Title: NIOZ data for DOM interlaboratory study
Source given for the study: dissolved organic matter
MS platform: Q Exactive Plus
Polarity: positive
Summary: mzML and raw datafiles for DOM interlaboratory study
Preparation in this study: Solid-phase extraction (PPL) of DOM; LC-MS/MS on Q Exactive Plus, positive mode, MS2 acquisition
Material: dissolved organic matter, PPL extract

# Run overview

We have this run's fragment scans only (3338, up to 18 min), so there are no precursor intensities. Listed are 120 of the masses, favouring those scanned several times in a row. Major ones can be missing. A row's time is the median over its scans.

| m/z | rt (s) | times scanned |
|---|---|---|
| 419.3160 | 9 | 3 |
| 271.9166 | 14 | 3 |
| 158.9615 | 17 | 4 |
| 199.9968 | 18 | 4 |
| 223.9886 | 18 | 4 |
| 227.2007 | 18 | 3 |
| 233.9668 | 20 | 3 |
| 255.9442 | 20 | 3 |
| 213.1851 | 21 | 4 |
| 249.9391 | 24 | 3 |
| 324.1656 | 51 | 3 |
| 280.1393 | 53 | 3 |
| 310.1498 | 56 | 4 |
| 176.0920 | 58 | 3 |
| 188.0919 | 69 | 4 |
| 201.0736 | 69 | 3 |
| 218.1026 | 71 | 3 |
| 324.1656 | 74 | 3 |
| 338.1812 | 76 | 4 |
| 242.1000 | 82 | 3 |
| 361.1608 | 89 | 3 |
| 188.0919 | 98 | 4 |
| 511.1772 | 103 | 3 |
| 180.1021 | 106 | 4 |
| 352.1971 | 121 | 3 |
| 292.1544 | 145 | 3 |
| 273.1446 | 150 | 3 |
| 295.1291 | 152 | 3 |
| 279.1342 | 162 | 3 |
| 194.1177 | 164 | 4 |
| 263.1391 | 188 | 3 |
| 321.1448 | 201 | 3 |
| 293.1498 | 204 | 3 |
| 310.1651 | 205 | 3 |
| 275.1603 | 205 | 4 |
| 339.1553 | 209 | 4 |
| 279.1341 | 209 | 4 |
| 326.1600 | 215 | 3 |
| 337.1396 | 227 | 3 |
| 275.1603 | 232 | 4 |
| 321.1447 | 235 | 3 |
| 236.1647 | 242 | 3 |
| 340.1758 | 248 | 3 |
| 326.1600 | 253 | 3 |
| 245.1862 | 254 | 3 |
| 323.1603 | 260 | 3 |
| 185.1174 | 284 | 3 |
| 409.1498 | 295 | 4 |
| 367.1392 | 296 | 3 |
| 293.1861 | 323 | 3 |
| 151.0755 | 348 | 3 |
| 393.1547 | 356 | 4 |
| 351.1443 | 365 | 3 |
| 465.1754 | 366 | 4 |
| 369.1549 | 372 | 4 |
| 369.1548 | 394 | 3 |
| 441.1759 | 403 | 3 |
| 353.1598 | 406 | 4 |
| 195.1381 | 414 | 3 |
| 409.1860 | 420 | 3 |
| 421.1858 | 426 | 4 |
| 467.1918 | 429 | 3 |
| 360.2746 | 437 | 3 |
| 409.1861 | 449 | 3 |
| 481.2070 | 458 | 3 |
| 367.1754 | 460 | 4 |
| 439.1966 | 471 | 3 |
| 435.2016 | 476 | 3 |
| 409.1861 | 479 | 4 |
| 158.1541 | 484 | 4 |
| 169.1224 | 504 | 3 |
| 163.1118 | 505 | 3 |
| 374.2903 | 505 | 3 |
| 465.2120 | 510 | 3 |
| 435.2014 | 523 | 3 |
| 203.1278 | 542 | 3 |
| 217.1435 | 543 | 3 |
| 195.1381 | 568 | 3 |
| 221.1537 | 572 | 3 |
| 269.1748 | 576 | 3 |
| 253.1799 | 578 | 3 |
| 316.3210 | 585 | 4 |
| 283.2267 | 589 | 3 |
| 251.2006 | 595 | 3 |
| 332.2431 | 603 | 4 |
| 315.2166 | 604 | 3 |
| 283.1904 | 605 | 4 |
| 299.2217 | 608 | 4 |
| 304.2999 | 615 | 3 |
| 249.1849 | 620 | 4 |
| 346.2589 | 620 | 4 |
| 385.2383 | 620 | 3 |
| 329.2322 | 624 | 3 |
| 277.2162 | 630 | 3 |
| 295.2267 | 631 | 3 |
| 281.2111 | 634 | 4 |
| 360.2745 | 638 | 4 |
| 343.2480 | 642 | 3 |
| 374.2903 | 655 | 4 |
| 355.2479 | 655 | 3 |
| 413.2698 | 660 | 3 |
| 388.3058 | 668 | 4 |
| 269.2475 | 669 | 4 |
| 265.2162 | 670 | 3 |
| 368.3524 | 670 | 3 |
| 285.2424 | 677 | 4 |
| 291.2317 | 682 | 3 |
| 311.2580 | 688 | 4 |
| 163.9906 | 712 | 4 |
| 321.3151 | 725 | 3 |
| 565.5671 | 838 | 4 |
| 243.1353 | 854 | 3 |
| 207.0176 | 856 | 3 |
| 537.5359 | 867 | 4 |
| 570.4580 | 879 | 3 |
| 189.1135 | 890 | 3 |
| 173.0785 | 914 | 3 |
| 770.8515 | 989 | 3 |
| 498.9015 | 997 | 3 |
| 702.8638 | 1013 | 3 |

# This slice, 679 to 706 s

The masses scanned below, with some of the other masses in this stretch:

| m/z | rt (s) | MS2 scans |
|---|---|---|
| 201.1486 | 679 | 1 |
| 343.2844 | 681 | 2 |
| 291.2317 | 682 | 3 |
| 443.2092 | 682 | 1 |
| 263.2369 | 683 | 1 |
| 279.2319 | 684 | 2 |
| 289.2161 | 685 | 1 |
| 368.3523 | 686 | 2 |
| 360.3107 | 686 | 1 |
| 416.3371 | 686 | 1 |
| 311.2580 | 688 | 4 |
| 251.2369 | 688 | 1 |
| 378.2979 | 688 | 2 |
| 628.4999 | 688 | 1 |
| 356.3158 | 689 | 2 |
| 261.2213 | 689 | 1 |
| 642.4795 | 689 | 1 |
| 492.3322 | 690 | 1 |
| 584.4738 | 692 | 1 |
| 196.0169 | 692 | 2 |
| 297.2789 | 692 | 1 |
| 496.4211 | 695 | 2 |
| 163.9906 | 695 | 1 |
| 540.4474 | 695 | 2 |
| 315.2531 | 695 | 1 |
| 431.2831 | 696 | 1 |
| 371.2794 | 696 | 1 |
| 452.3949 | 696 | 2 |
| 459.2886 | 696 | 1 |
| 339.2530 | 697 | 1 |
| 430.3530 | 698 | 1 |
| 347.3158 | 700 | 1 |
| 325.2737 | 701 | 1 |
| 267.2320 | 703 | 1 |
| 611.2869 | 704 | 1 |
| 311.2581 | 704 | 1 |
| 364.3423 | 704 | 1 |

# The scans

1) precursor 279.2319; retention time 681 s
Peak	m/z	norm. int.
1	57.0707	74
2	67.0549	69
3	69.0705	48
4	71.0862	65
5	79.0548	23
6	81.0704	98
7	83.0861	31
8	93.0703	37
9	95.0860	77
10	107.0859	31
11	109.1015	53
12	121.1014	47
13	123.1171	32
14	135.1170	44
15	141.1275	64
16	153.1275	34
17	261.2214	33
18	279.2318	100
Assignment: Composition C18H31O2+; not identified further.
Annotated peaks:
  m/z 279.2318 C18H31O2+ (precursor)
  m/z 261.2214 C18H29O+ (H2O lost)
  m/z 153.1275 C10H17O+
  m/z 141.1275 C9H17O+
  m/z 135.1170 C10H15+
  m/z 123.1171 C9H15+
  m/z 121.1014 C9H13+
  m/z 109.1015 C8H13+
  m/z 107.0859 C8H11+
  m/z 95.0860 C7H11+
  m/z 93.0703 C7H9+
  m/z 83.0861 C6H11+
  m/z 81.0704 C6H9+
  m/z 79.0548 C6H7+
  m/z 71.0862 C5H11+
  m/z 69.0705 C5H9+
  m/z 67.0549 C5H7+
  m/z 57.0707 C4H9+

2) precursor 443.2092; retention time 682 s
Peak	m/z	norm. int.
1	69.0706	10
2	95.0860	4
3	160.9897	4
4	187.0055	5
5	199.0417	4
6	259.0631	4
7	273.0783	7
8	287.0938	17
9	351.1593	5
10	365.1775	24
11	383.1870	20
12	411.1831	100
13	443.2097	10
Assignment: Mass differences fit CH4O to 411.1831. Low-mass fragments fit 69.0706 C5H9+.

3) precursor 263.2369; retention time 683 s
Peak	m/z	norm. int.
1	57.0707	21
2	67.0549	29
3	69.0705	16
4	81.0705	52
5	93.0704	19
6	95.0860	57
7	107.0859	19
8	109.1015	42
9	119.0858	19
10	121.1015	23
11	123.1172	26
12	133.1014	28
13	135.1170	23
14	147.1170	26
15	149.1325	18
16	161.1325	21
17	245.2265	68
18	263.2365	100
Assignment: Composition C18H31O+; not identified further. Likely class: Fatty Acyls.
Annotated peaks:
  m/z 263.2365 C18H31O+ (precursor)
  m/z 245.2265 C18H29+ (H2O lost)
  m/z 161.1325 C12H17+
  m/z 149.1325 C11H17+
  m/z 147.1170 C11H15+
  m/z 135.1170 C10H15+
  m/z 133.1014 C10H13+
  m/z 123.1172 C9H15+
  m/z 121.1015 C9H13+
  m/z 119.0858 C9H11+
  m/z 109.1015 C8H13+
  m/z 107.0859 C8H11+
  m/z 95.0860 C7H11+
  m/z 93.0704 C7H9+
  m/z 81.0705 C6H9+
  m/z 69.0705 C5H9+
  m/z 67.0549 C5H7+
  m/z 57.0707 C4H9+

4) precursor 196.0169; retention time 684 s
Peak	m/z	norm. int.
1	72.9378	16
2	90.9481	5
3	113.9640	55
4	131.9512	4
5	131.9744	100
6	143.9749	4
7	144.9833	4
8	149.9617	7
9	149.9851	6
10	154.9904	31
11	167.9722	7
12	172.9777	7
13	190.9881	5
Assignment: Reads as inorganic or metal-containing ion.

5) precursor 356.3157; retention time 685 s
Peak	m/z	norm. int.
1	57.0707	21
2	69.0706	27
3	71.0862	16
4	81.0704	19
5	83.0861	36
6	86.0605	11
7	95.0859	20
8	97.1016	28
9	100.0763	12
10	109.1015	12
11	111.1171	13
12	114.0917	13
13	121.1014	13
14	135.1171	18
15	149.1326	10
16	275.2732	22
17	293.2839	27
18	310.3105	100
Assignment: Composition C21H42NO3+; not identified further.
Annotated peaks:
  m/z 310.3105 C20H40NO+ (CH2O2 lost)
  m/z 293.2839 C20H37O+ (CH5NO2 lost)
  m/z 275.2732 C20H35+
  m/z 149.1326 C11H17+
  m/z 135.1171 C10H15+
  m/z 121.1014 C9H13+
  m/z 114.0917 C6H12NO+
  m/z 111.1171 C8H15+
  m/z 109.1015 C8H13+
  m/z 100.0763 C5H10NO+
  m/z 97.1016 C7H13+
  m/z 95.0859 C7H11+
  m/z 86.0605 C4H8NO+
  m/z 83.0861 C6H11+
  m/z 81.0704 C6H9+
  m/z 71.0862 C5H11+
  m/z 69.0706 C5H9+
  m/z 57.0707 C4H9+

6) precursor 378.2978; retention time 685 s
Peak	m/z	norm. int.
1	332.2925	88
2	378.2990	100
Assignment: Likely formula C21H41NO3 ([M+Na]+, ion C21H41NNaO3+). This ion alone may not settle the call.
Annotated peaks:
  m/z 378.2990 C21H41NNaO3+ (precursor)
  m/z 332.2925 C20H39NNaO+ (CH2O2 lost)

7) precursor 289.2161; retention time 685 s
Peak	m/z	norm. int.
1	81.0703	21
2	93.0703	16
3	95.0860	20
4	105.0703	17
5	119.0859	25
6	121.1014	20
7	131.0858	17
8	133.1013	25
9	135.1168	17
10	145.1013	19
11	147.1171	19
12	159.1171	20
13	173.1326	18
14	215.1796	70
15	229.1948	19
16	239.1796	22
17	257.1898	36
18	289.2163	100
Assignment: Composition C19H29O2+; not identified further.
Annotated peaks:
  m/z 289.2163 C19H29O2+ (precursor)
  m/z 257.1898 C18H25O+ (CH4O lost)
  m/z 239.1796 C18H23+
  m/z 229.1948 C17H25+ (C2H4O2 lost)
  m/z 215.1796 C16H23+ (C3H6O2 lost)
  m/z 173.1326 C13H17+
  m/z 159.1171 C12H15+
  m/z 147.1171 C11H15+
  m/z 145.1013 C11H13+
  m/z 135.1168 C10H15+
  m/z 133.1013 C10H13+
  m/z 131.0858 C10H11+
  m/z 121.1014 C9H13+
  m/z 119.0859 C9H11+
  m/z 105.0703 C8H9+
  m/z 95.0860 C7H11+
  m/z 93.0703 C7H9+
  m/z 81.0703 C6H9+

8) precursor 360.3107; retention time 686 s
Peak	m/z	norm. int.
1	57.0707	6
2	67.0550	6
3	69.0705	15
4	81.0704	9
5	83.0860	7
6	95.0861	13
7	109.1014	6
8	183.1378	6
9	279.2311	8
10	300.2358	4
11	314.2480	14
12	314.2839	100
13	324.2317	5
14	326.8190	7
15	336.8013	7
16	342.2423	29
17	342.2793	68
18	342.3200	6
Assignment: Composition C20H42NO4+; not identified further. This ion alone may not settle the call.

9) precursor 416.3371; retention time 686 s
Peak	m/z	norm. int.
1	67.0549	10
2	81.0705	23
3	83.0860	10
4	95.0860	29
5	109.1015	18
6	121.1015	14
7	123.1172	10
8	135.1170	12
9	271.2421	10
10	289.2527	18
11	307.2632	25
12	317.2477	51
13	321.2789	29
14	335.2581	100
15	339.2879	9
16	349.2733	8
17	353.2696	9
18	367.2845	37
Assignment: Likely formula C23H42O5 ([M+NH4]+, ion C23H46NO5+).
Annotated peaks:
  m/z 367.2845 C22H39O4+
  m/z 353.2696 C21H37O4+
  m/z 335.2581 C21H35O3+
  m/z 321.2789 C21H37O2+
  m/z 317.2477 C21H33O2+
  m/z 307.2632 C20H35O2+
  m/z 289.2527 C20H33O+
  m/z 271.2421 C20H31+
  m/z 135.1170 C10H15+
  m/z 123.1172 C9H15+
  m/z 121.1015 C9H13+
  m/z 109.1015 C8H13+
  m/z 95.0860 C7H11+
  m/z 83.0860 C6H11+
  m/z 81.0705 C6H9+
  m/z 67.0549 C5H7+

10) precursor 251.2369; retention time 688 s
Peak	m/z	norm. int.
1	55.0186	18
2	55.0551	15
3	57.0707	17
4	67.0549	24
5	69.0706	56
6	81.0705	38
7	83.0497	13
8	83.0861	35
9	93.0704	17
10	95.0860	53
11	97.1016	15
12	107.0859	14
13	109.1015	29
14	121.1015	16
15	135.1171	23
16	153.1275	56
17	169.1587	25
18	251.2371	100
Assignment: Composition C17H31O+; not identified further. Likely class: Organooxygen compounds.
Annotated peaks:
  m/z 251.2371 C17H31O+ (precursor)
  m/z 169.1587 C11H21O+ (C6H10 lost)
  m/z 153.1275 C10H17O+ (C7H14 lost)
  m/z 135.1171 C10H15+
  m/z 121.1015 C9H13+
  m/z 109.1015 C8H13+
  m/z 107.0859 C8H11+
  m/z 97.1016 C7H13+
  m/z 95.0860 C7H11+
  m/z 93.0704 C7H9+
  m/z 83.0861 C6H11+
  m/z 83.0497 C5H7O+
  m/z 81.0705 C6H9+
  m/z 69.0706 C5H9+
  m/z 67.0549 C5H7+
  m/z 57.0707 C4H9+
  m/z 55.0551 C4H7+
  m/z 55.0186 C3H3O+

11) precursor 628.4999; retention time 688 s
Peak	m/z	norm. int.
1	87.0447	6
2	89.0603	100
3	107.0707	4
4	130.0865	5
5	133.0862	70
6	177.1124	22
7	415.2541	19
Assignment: Likely formula C32H66O10 ([M+NH4]+, ion C32H70NO10+). Likely class: Organooxygen compounds.
Annotated peaks:
  m/z 415.2541 C18H39O10+
  m/z 177.1124 C8H17O4+
  m/z 133.0862 C6H13O3+
  m/z 107.0707 C4H11O3+
  m/z 89.0603 C4H9O2+
  m/z 87.0447 C4H7O2+
Structure candidates for C32H66O10 [M+NH4]+, most likely first:
  CCCCCCCCCCCCCCOCCOCCOCCOCCOCCOCCOCCOCCOCCO, p=0.50
  something else, p=0.50

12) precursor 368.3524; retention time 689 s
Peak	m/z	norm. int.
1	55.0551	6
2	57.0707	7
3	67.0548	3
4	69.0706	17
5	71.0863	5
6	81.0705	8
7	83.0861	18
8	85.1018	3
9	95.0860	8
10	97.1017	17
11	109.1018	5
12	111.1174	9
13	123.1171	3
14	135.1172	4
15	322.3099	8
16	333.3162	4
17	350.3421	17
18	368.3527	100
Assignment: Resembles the [M+H]+ spectrum of FA 22:1 (m/z 339.3258); the precursor differs by +CH3N. So [M+H]+ of C23H45NO2. The formula is firmer than the structure.
Annotated peaks:
  m/z 368.3527 C23H46NO2+ (precursor)
  m/z 350.3421 C23H44NO+ (H2O lost)
  m/z 135.1172 C10H15+
  m/z 123.1171 C9H15+
  m/z 111.1174 C8H15+
  m/z 109.1018 C8H13+
  m/z 97.1017 C7H13+
  m/z 95.0860 C7H11+
  m/z 85.1018 C6H13+
  m/z 83.0861 C6H11+
  m/z 81.0705 C6H9+
  m/z 71.0863 C5H11+
  m/z 69.0706 C5H9+
  m/z 67.0548 C5H7+
  m/z 57.0707 C4H9+
  m/z 55.0551 C4H7+

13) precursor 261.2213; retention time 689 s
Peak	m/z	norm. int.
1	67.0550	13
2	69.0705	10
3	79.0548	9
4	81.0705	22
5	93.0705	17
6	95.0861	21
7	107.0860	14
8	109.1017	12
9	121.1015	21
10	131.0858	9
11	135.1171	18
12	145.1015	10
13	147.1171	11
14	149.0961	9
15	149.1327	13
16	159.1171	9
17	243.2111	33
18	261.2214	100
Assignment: Composition C18H29O+; not identified further. Likely class: Fatty Acyls.
Annotated peaks:
  m/z 261.2214 C18H29O+ (precursor)
  m/z 243.2111 C18H27+ (H2O lost)
  m/z 159.1171 C12H15+
  m/z 149.1327 C11H17+
  m/z 149.0961 C10H13O+
  m/z 147.1171 C11H15+
  m/z 145.1015 C11H13+
  m/z 135.1171 C10H15+
  m/z 131.0858 C10H11+
  m/z 121.1015 C9H13+
  m/z 109.1017 C8H13+
  m/z 107.0860 C8H11+
  m/z 95.0861 C7H11+
  m/z 93.0705 C7H9+
  m/z 81.0705 C6H9+
  m/z 79.0548 C6H7+
  m/z 69.0705 C5H9+
  m/z 67.0550 C5H7+

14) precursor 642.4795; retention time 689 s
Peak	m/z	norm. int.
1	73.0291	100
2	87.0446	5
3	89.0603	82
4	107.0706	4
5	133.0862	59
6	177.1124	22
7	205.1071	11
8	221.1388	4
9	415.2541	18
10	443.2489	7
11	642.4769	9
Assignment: Likely formula C32H64O11 ([M+NH4]+, ion C32H68NO11+).
Annotated peaks:
  m/z 642.4769 C32H68NO11+ (precursor)
  m/z 443.2489 C19H39O11+
  m/z 415.2541 C18H39O10+
  m/z 221.1388 C10H21O5+
  m/z 205.1071 C9H17O5+
  m/z 177.1124 C8H17O4+
  m/z 133.0862 C6H13O3+
  m/z 107.0706 C4H11O3+
  m/z 89.0603 C4H9O2+
  m/z 87.0446 C4H7O2+
  m/z 73.0291 C3H5O2+
Structure candidates for C32H64O11 [M+NH4]+, most likely first:
  CCCCCCCCCCCCCOCCOCCOCCOCCOCCOCCOCCOCCOCCOC=O (in silico), p=0.15
  CCCCCCCCCCCCCOCCOCCOCCOCCOCCOCCOCCOCCOCCC(=O)O, p=0.05
  something else, p=0.80

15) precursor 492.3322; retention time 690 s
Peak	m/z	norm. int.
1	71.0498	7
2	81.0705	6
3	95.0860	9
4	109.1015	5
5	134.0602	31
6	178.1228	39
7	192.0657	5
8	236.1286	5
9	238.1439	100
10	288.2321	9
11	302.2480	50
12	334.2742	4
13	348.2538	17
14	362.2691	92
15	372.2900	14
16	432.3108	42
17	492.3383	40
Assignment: Tentative composition C28H46NO6+.
Annotated peaks:
  m/z 492.3383 C28H46NO6+ (precursor)
  m/z 432.3108 C26H42NO4+ (C2H4O2 lost)
  m/z 372.2900 C24H38NO2+
  m/z 362.2691 C22H36NO3+
  m/z 348.2538 C21H34NO3+
  m/z 334.2742 C21H36NO2+
  m/z 302.2480 C20H32NO+
  m/z 288.2321 C19H30NO+
  m/z 238.1439 C13H20NO3+
  m/z 236.1286 C13H18NO3+
  m/z 192.0657 C10H10NO3+
  m/z 178.1228 C11H16NO+
  m/z 134.0602 C8H8NO+
  m/z 109.1015 C8H13+
  m/z 95.0860 C7H11+
  m/z 81.0705 C6H9+
  m/z 71.0498 C4H7O+

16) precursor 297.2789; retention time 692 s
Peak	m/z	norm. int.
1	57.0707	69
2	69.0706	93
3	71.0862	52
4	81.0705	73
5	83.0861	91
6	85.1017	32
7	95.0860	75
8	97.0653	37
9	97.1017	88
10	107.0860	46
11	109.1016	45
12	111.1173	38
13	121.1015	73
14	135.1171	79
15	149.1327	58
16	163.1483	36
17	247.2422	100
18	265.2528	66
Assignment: Tentatively the lipid FA 18:1 methyl ester (C19H36O2, [M+H]+).
Annotated peaks:
  m/z 265.2528 C18H33O+ (CH4O lost)
  m/z 247.2422 C18H31+
  m/z 163.1483 C12H19+
  m/z 149.1327 C11H17+
  m/z 135.1171 C10H15+
  m/z 121.1015 C9H13+
  m/z 111.1173 C8H15+
  m/z 109.1016 C8H13+
  m/z 107.0860 C8H11+
  m/z 97.1017 C7H13+
  m/z 97.0653 C6H9O+
  m/z 95.0860 C7H11+
  m/z 85.1017 C6H13+
  m/z 83.0861 C6H11+
  m/z 81.0705 C6H9+
  m/z 71.0862 C5H11+
  m/z 69.0706 C5H9+
  m/z 57.0707 C4H9+

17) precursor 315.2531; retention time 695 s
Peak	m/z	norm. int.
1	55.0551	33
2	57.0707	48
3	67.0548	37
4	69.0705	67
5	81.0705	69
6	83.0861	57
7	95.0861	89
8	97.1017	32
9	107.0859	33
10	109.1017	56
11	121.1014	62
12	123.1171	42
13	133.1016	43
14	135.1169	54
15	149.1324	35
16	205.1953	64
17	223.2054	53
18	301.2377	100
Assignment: Likely formula C18H34O4 ([M+H]+, ion C18H35O4+).
Annotated peaks:
  m/z 301.2377 C17H33O4+ (CH2 lost)
  m/z 223.2054 C15H27O+ (C3H8O3 lost)
  m/z 205.1953 C15H25+
  m/z 149.1324 C11H17+
  m/z 135.1169 C10H15+
  m/z 133.1016 C10H13+
  m/z 123.1171 C9H15+
  m/z 121.1014 C9H13+
  m/z 109.1017 C8H13+
  m/z 107.0859 C8H11+
  m/z 97.1017 C7H13+
  m/z 95.0861 C7H11+
  m/z 83.0861 C6H11+
  m/z 81.0705 C6H9+
  m/z 69.0705 C5H9+
  m/z 67.0548 C5H7+
  m/z 57.0707 C4H9+
  m/z 55.0551 C4H7+

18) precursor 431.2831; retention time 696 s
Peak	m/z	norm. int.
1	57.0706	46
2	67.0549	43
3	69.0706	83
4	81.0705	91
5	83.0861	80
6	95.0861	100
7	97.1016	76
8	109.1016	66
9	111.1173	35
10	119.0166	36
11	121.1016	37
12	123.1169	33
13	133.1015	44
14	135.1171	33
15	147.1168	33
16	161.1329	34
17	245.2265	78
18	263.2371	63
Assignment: Low-mass fragments fit 161.1329 C12H17+, 147.1168 C11H15+, 135.1171 C10H15+, 133.1015 C10H13+, 123.1169 C9H15+, 121.1016 C9H13+, 111.1173 C8H15+, 109.1016 C8H13+, 97.1016 C7H13+, 95.0861 C7H11+, 83.0861 C6H11+, 81.0705 C6H9+, 69.0706 C5H9+, 67.0549 C5H7+. Formula candidates: C23H43O5S+, score 0.32.

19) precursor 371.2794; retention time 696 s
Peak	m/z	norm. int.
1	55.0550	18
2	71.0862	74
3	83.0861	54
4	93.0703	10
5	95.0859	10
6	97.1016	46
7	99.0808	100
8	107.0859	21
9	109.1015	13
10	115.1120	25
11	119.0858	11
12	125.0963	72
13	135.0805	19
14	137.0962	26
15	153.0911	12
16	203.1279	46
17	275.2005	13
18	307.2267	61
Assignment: Likely formula C21H38O5 ([M+H]+, ion C21H39O5+). Likely class: Fatty Acyls.
Annotated peaks:
  m/z 275.2005 C18H27O2+
  m/z 203.1279 C10H19O4+
  m/z 153.0911 C9H13O2+
  m/z 137.0962 C9H13O+
  m/z 135.0805 C9H11O+
  m/z 125.0963 C8H13O+
  m/z 119.0858 C9H11+
  m/z 115.1120 C7H15O+
  m/z 109.1015 C8H13+
  m/z 107.0859 C8H11+
  m/z 99.0808 C6H11O+
  m/z 97.1016 C7H13+
  m/z 95.0859 C7H11+
  m/z 93.0703 C7H9+
  m/z 83.0861 C6H11+
  m/z 71.0862 C5H11+
  m/z 55.0550 C4H7+

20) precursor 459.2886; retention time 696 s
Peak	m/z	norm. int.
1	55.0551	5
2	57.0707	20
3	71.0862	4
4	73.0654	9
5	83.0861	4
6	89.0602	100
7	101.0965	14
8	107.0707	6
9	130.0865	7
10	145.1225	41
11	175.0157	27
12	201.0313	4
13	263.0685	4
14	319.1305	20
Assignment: Low-mass fragments fit 145.1225 C8H17O2+, 130.0865 C6H12NO2+, 107.0707 C4H11O3+, 101.0965 C6H13O+, 89.0602 C4H9O2+, 73.0654 C4H9O+. Commonly read as 89.0602 (polyethylene glycol unit), though other structures fit. Formula candidates: C24H44O6P+, score 0.18.

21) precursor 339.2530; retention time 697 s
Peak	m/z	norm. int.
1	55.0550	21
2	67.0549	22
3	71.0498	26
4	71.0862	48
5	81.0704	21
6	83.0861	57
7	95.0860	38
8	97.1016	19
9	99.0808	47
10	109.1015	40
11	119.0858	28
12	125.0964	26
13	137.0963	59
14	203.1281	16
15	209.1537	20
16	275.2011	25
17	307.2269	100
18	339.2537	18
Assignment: Composition C20H35O4+; not identified further.
Annotated peaks:
  m/z 339.2537 C20H35O4+ (precursor)
  m/z 307.2269 C19H31O3+ (CH4O lost)
  m/z 275.2011 C18H27O2+
  m/z 209.1537 C13H21O2+
  m/z 203.1281 C10H19O4+
  m/z 137.0963 C9H13O+
  m/z 125.0964 C8H13O+
  m/z 119.0858 C9H11+
  m/z 109.1015 C8H13+
  m/z 99.0808 C6H11O+
  m/z 97.1016 C7H13+
  m/z 95.0860 C7H11+
  m/z 83.0861 C6H11+
  m/z 81.0704 C6H9+
  m/z 71.0862 C5H11+
  m/z 71.0498 C4H7O+
  m/z 67.0549 C5H7+
  m/z 55.0550 C4H7+

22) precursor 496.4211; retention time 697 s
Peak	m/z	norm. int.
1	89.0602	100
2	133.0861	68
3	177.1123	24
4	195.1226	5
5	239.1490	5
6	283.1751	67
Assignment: Likely formula C26H54O7 ([M+NH4]+, ion C26H58NO7+). Likely class: Organooxygen compounds.
Annotated peaks:
  m/z 283.1751 C12H27O7+
  m/z 239.1490 C10H23O6+
  m/z 195.1226 C8H19O5+

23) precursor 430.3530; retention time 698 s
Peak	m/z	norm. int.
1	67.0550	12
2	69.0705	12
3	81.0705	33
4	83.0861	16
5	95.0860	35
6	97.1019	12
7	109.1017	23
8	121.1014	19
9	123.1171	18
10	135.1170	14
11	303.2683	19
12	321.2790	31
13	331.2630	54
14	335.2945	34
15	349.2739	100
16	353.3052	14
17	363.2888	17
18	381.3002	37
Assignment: Likely formula C24H44O5 ([M+NH4]+, ion C24H48NO5+).
Annotated peaks:
  m/z 381.3002 C23H41O4+
  m/z 353.3052 C22H41O3+ (C2H7NO2 lost)
  m/z 349.2739 C22H37O3+
  m/z 335.2945 C22H39O2+
  m/z 321.2790 C21H37O2+
  m/z 303.2683 C21H35O+
  m/z 135.1170 C10H15+
  m/z 123.1171 C9H15+
  m/z 121.1014 C9H13+
  m/z 109.1017 C8H13+
  m/z 97.1019 C7H13+
  m/z 95.0860 C7H11+
  m/z 83.0861 C6H11+
  m/z 81.0705 C6H9+
  m/z 69.0705 C5H9+
  m/z 67.0550 C5H7+

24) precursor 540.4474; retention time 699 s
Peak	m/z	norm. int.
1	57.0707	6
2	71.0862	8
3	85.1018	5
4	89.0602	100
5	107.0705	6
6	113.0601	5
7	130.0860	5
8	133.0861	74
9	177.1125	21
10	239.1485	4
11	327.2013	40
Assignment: [M+NH4]+ of C28H58O8; a weak lead is CCCCCCCCCCCCCCOCCOCCOCCOCCOCCOCCOCCO or something close to it. Likely class: Organooxygen compounds.
Annotated peaks:
  m/z 327.2013 C14H31O8+
  m/z 113.0601 C6H9O2+
  m/z 107.0705 C4H11O3+
  m/z 85.1018 C6H13+
  m/z 71.0862 C5H11+
  m/z 57.0707 C4H9+

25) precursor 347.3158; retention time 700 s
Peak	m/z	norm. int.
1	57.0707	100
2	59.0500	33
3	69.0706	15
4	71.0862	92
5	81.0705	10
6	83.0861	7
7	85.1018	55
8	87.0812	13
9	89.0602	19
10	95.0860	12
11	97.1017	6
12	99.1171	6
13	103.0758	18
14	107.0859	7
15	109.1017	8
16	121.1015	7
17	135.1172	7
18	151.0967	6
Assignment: Likely formula C20H42O4 ([M+H]+, ion C20H43O4+). Likely class: Organooxygen compounds.
Annotated peaks:
  m/z 151.0967 C6H15O4+
  m/z 135.1172 C10H15+
  m/z 121.1015 C9H13+
  m/z 109.1017 C8H13+
  m/z 107.0859 C8H11+
  m/z 103.0758 C5H11O2+
  m/z 99.1171 C7H15+
  m/z 97.1017 C7H13+
  m/z 95.0860 C7H11+
  m/z 87.0812 C5H11O+
  m/z 85.1018 C6H13+
  m/z 83.0861 C6H11+
  m/z 81.0705 C6H9+
  m/z 71.0862 C5H11+
  m/z 69.0706 C5H9+
  m/z 59.0500 C3H7O+
  m/z 57.0707 C4H9+

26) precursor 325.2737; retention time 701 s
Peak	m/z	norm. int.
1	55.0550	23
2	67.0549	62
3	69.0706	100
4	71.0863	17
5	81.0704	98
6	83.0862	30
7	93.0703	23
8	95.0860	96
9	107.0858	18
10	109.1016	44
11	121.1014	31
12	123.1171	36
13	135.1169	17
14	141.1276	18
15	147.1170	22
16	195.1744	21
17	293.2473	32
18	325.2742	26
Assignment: Composition C20H37O3+; not identified further.
Annotated peaks:
  m/z 325.2742 C20H37O3+ (precursor)
  m/z 195.1744 C13H23O+
  m/z 147.1170 C11H15+
  m/z 141.1276 C9H17O+
  m/z 135.1169 C10H15+
  m/z 123.1171 C9H15+
  m/z 121.1014 C9H13+
  m/z 109.1016 C8H13+
  m/z 107.0858 C8H11+
  m/z 95.0860 C7H11+
  m/z 93.0703 C7H9+
  m/z 83.0862 C6H11+
  m/z 81.0704 C6H9+
  m/z 71.0863 C5H11+
  m/z 69.0706 C5H9+
  m/z 67.0549 C5H7+
  m/z 55.0550 C4H7+

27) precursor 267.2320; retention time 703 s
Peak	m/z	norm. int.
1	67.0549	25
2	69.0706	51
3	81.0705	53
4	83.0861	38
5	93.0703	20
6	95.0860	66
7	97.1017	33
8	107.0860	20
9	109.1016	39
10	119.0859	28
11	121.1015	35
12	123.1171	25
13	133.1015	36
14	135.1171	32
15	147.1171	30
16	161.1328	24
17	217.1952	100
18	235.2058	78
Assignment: Tentatively the lipid FA 16:1;O methyl ester (C17H32O3, [M+H-H2O]+).
Annotated peaks:
  m/z 235.2058 C16H27O+ (CH4O lost)
  m/z 217.1952 C16H25+
  m/z 135.1171 C10H15+
  m/z 133.1015 C10H13+
  m/z 123.1171 C9H15+
  m/z 121.1015 C9H13+
  m/z 119.0859 C9H11+
  m/z 109.1016 C8H13+
  m/z 107.0860 C8H11+
  m/z 97.1017 C7H13+
  m/z 95.0860 C7H11+
  m/z 93.0703 C7H9+
  m/z 83.0861 C6H11+
  m/z 81.0705 C6H9+
  m/z 69.0706 C5H9+
  m/z 67.0549 C5H7+

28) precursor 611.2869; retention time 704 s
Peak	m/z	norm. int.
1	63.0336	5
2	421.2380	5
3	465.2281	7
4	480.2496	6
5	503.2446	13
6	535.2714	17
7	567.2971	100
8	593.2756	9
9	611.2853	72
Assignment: Likely formula C35H38N4O6 ([M+H]+, ion C35H39N4O6+). Likely class: Tetrapyrroles and derivatives.
Annotated peaks:
  m/z 611.2853 C35H39N4O6+ (precursor)
  m/z 567.2971 C34H39N4O4+ (CO2 lost)
  m/z 535.2714 C33H35N4O3+ (C2H4O3 lost)
  m/z 480.2496 C27H34N3O5+
  m/z 465.2281 C28H33O6+
  m/z 421.2380 C27H33O4+
Structure candidates for C35H38N4O6 [M+H]+, most likely first:
  CCC1c2cc3[nH]c4c(c3C)C(=O)C(C(=O)O)c4c3nc(cc4[nH]c(cc(n2)C1C)c(C(C)=O)c4C)C(C)C3CCC(=O)OC, p=0.19
  CCC1c2cc3[nH]c4c(c3C)C(=O)C(C(=O)OC)c4c3nc(cc4[nH]c(cc(n2)C1C)c(C(C)=O)c4C)C(C)C3CCC(=O)O, p=0.04
  something else, p=0.77

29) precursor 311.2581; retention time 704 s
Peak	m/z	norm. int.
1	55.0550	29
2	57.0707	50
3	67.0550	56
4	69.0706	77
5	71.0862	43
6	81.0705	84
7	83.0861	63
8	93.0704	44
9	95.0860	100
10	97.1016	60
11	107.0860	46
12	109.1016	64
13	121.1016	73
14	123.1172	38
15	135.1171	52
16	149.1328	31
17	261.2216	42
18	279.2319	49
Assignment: Composition C19H35O3+; not identified further. Likely class: Glycerolipids.
Annotated peaks:
  m/z 279.2319 C18H31O2+ (CH4O lost)
  m/z 261.2216 C18H29O+
  m/z 149.1328 C11H17+
  m/z 135.1171 C10H15+
  m/z 123.1172 C9H15+
  m/z 121.1016 C9H13+
  m/z 109.1016 C8H13+
  m/z 107.0860 C8H11+
  m/z 97.1016 C7H13+
  m/z 95.0860 C7H11+
  m/z 93.0704 C7H9+
  m/z 83.0861 C6H11+
  m/z 81.0705 C6H9+
  m/z 71.0862 C5H11+
  m/z 69.0706 C5H9+
  m/z 67.0550 C5H7+
  m/z 57.0707 C4H9+
  m/z 55.0550 C4H7+

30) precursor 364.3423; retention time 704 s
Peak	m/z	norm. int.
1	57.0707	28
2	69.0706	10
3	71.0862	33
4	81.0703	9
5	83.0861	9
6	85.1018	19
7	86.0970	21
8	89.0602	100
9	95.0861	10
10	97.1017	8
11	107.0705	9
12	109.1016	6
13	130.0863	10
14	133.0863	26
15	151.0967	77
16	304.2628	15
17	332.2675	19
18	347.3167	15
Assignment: Appears at about the same time as scan 25, and together they fit one molecule, C20H42O4, as [M+H]+ there and [M+NH4]+ here. That would make the ion C20H46NO4+.
Annotated peaks:
  m/z 347.3167 C20H43O4+ (NH3 lost)
  m/z 151.0967 C6H15O4+
  m/z 109.1016 C8H13+
  m/z 107.0705 C4H11O3+
  m/z 97.1017 C7H13+
  m/z 95.0861 C7H11+
  m/z 85.1018 C6H13+
  m/z 83.0861 C6H11+
  m/z 81.0703 C6H9+
  m/z 71.0862 C5H11+
  m/z 69.0706 C5H9+
  m/z 57.0707 C4H9+

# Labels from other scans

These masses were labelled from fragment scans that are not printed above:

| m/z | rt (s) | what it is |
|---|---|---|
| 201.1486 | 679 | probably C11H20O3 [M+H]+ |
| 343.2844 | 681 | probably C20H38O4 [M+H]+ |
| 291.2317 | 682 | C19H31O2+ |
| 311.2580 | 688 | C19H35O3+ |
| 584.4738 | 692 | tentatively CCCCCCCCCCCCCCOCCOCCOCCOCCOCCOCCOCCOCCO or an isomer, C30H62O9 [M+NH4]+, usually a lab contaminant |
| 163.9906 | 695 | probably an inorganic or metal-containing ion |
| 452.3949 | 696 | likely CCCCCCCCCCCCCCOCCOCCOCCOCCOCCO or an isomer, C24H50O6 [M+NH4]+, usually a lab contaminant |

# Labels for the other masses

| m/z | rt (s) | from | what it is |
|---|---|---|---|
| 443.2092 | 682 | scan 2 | unlabelled |
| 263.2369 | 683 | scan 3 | C18H31O+ |
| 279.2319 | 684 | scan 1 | C18H31O2+ |
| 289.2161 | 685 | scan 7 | C19H29O2+ |
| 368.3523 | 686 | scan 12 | probably C23H45NO2 [M+H]+ |
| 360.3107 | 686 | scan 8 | probably C20H42NO4+ |
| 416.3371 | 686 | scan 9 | probably C23H42O5 [M+NH4]+ |
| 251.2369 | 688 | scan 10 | C17H31O+ |
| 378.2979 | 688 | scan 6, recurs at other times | probably C21H41NO3 [M+Na]+ (perhaps background, or a peak's tail) |
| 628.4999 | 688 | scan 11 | probably C32H66O10 [M+NH4]+, in a PEG-type series, so probably a contaminant |
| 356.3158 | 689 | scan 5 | C21H42NO3+ |
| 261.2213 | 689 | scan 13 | C18H29O+ |
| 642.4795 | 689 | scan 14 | probably C32H64O11 [M+NH4]+ |
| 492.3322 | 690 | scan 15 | tentatively C28H46NO6+ |
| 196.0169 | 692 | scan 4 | probably an inorganic or metal-containing ion |
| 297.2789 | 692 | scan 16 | tentatively FA 18:1 methyl ester, C19H36O2 [M+H]+ |
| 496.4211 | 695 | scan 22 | probably C26H54O7 [M+NH4]+, in a PEG-type series, so probably a contaminant |
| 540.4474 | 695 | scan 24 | tentatively CCCCCCCCCCCCCCOCCOCCOCCOCCOCCOCCOCCO or an isomer, C28H58O8 [M+NH4]+, usually a lab contaminant |
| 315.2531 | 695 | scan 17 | probably C18H34O4 [M+H]+ |
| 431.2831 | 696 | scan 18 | unlabelled |
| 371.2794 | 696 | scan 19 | probably C21H38O5 [M+H]+ |
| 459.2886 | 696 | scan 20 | unlabelled |
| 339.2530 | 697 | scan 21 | C20H35O4+ |
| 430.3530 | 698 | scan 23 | probably C24H44O5 [M+NH4]+ |
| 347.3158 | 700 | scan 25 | probably C20H42O4 [M+H]+ |
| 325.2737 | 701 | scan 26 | C20H37O3+ |
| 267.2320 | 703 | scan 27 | tentatively FA 16:1;O methyl ester, C17H32O3 [M+H-H2O]+ |
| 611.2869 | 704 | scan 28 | probably C35H38N4O6 [M+H]+ |
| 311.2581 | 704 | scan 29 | C19H35O3+ |
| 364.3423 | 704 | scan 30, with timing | probably [M+NH4]+ of the molecule that gives 347.3158 (C20H42O4) |

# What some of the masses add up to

- At 700 s, 2 masses probably come from one molecule, C20H42O4: 347.3158 [M+H]+ and 364.3423 [M+NH4]+.